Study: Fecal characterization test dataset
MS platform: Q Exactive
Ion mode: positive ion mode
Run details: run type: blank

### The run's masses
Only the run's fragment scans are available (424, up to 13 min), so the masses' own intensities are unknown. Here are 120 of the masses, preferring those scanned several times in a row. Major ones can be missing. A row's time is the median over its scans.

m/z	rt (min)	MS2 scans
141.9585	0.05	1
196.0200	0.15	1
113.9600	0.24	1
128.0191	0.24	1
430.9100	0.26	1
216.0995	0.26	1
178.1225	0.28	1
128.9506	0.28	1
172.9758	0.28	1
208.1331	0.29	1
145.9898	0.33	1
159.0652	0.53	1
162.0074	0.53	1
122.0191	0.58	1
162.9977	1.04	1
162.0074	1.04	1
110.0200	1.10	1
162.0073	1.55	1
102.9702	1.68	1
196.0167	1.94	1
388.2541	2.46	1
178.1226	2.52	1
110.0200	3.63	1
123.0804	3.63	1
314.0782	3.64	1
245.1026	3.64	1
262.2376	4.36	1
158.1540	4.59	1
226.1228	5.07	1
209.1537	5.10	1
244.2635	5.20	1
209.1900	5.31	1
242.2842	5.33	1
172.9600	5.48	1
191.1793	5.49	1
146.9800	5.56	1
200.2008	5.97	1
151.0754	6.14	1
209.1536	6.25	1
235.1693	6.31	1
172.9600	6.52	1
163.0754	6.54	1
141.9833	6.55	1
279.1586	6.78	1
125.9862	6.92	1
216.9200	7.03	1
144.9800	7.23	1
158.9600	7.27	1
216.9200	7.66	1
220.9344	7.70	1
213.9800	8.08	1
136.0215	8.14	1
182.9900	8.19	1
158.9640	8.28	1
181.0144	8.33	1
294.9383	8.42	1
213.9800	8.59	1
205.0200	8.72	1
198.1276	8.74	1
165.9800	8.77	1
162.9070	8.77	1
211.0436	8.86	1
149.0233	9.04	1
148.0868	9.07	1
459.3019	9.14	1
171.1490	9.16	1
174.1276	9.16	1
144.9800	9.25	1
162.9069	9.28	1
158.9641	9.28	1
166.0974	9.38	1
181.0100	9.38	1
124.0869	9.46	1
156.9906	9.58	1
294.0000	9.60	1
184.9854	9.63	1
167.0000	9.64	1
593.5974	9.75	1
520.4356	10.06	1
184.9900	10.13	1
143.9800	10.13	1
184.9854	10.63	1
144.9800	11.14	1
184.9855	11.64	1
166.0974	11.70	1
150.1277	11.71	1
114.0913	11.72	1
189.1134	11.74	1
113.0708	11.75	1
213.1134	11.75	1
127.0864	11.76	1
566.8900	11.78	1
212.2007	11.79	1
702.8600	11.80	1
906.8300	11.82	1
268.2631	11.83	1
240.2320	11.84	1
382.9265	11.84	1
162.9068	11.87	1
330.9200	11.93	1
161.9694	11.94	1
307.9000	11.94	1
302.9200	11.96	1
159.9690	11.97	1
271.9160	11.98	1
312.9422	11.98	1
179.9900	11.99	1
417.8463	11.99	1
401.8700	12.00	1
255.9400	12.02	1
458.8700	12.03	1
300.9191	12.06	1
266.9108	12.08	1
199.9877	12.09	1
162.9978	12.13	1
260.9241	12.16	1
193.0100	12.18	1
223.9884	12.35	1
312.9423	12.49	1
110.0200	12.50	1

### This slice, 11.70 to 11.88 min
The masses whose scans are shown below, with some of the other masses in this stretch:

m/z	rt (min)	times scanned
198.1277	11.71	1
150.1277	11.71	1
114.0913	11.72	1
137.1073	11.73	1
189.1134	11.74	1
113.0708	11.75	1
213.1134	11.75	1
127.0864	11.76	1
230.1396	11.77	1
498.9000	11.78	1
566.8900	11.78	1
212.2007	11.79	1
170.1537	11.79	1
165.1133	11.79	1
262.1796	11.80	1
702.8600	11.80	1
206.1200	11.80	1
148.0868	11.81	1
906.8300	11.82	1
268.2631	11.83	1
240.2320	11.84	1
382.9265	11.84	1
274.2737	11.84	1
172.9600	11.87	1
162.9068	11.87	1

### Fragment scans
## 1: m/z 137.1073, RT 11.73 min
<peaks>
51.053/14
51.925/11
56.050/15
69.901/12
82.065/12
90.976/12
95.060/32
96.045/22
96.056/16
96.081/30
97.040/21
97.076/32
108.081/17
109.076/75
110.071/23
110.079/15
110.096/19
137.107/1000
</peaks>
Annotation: The ion is C8H13N2+. Estimated probability 0.95.

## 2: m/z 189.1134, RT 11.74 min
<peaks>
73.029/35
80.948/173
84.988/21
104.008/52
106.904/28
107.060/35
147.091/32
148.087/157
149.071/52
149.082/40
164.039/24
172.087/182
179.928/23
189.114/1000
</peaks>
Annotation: The ion is C10H13N4+. May be an in-source fragment. Estimated probability 1.00.

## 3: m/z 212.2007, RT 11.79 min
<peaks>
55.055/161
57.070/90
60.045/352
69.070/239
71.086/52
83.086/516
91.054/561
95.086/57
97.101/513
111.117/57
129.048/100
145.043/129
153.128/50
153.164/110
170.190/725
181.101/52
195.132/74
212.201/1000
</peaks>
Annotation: The ion is C13H26NO+. Estimated probability 1.00.

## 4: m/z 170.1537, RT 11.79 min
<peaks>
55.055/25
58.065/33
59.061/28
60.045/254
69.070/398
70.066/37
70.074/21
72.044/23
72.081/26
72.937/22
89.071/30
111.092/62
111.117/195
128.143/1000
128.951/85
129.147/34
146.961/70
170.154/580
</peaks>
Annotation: The ion is C10H20NO+. Estimated probability 1.00.

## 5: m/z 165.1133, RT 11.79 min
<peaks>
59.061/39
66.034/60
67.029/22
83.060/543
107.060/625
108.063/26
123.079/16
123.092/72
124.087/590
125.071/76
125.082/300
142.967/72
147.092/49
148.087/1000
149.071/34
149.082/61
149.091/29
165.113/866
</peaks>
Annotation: The ion is C8H13N4+. Estimated probability 1.00.

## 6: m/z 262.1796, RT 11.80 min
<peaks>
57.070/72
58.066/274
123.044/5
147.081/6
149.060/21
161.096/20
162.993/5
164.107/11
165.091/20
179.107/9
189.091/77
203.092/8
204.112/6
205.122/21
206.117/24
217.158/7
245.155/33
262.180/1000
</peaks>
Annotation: The ion is C16H24NO2+. Estimated probability 1.00.

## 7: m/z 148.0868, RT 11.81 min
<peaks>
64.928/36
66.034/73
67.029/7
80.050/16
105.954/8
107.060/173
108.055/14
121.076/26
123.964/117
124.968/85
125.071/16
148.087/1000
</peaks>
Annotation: The ion is C8H10N3+. May be an in-source fragment. Estimated probability 1.00.

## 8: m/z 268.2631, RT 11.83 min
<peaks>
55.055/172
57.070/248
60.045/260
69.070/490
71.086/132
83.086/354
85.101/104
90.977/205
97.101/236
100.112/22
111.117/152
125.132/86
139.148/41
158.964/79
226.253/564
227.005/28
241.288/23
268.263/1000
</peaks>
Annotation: Best ion formula, uncertain: C17H34NO+. Estimated probability 0.88.

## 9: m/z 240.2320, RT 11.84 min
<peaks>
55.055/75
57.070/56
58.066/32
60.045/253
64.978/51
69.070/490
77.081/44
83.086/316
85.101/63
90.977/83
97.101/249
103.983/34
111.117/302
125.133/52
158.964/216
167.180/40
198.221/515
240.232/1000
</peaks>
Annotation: The ion is C15H30NO+. Estimated probability 1.00.

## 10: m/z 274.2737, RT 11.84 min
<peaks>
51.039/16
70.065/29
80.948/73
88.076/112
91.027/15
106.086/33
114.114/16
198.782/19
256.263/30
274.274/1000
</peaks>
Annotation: The ion is C16H36NO2+. Estimated probability 1.00.

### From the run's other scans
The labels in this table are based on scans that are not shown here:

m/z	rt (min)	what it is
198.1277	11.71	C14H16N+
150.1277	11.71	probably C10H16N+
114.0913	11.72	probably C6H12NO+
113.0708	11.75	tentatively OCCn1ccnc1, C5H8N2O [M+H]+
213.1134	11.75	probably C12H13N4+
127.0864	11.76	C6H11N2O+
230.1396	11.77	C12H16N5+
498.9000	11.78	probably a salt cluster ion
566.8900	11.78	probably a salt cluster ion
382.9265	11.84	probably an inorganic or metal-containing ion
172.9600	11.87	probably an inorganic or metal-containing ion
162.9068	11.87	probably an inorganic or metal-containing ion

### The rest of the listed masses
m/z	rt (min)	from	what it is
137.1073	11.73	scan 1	C8H13N2+
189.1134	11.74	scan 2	C10H13N4+
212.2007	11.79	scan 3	C13H26NO+
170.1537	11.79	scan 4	C10H20NO+
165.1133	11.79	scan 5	C8H13N4+
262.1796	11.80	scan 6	C16H24NO2+
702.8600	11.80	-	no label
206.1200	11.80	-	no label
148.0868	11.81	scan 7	C8H10N3+
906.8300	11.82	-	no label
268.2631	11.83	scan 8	tentatively C17H34NO+
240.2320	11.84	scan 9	C15H30NO+
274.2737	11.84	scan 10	C16H36NO2+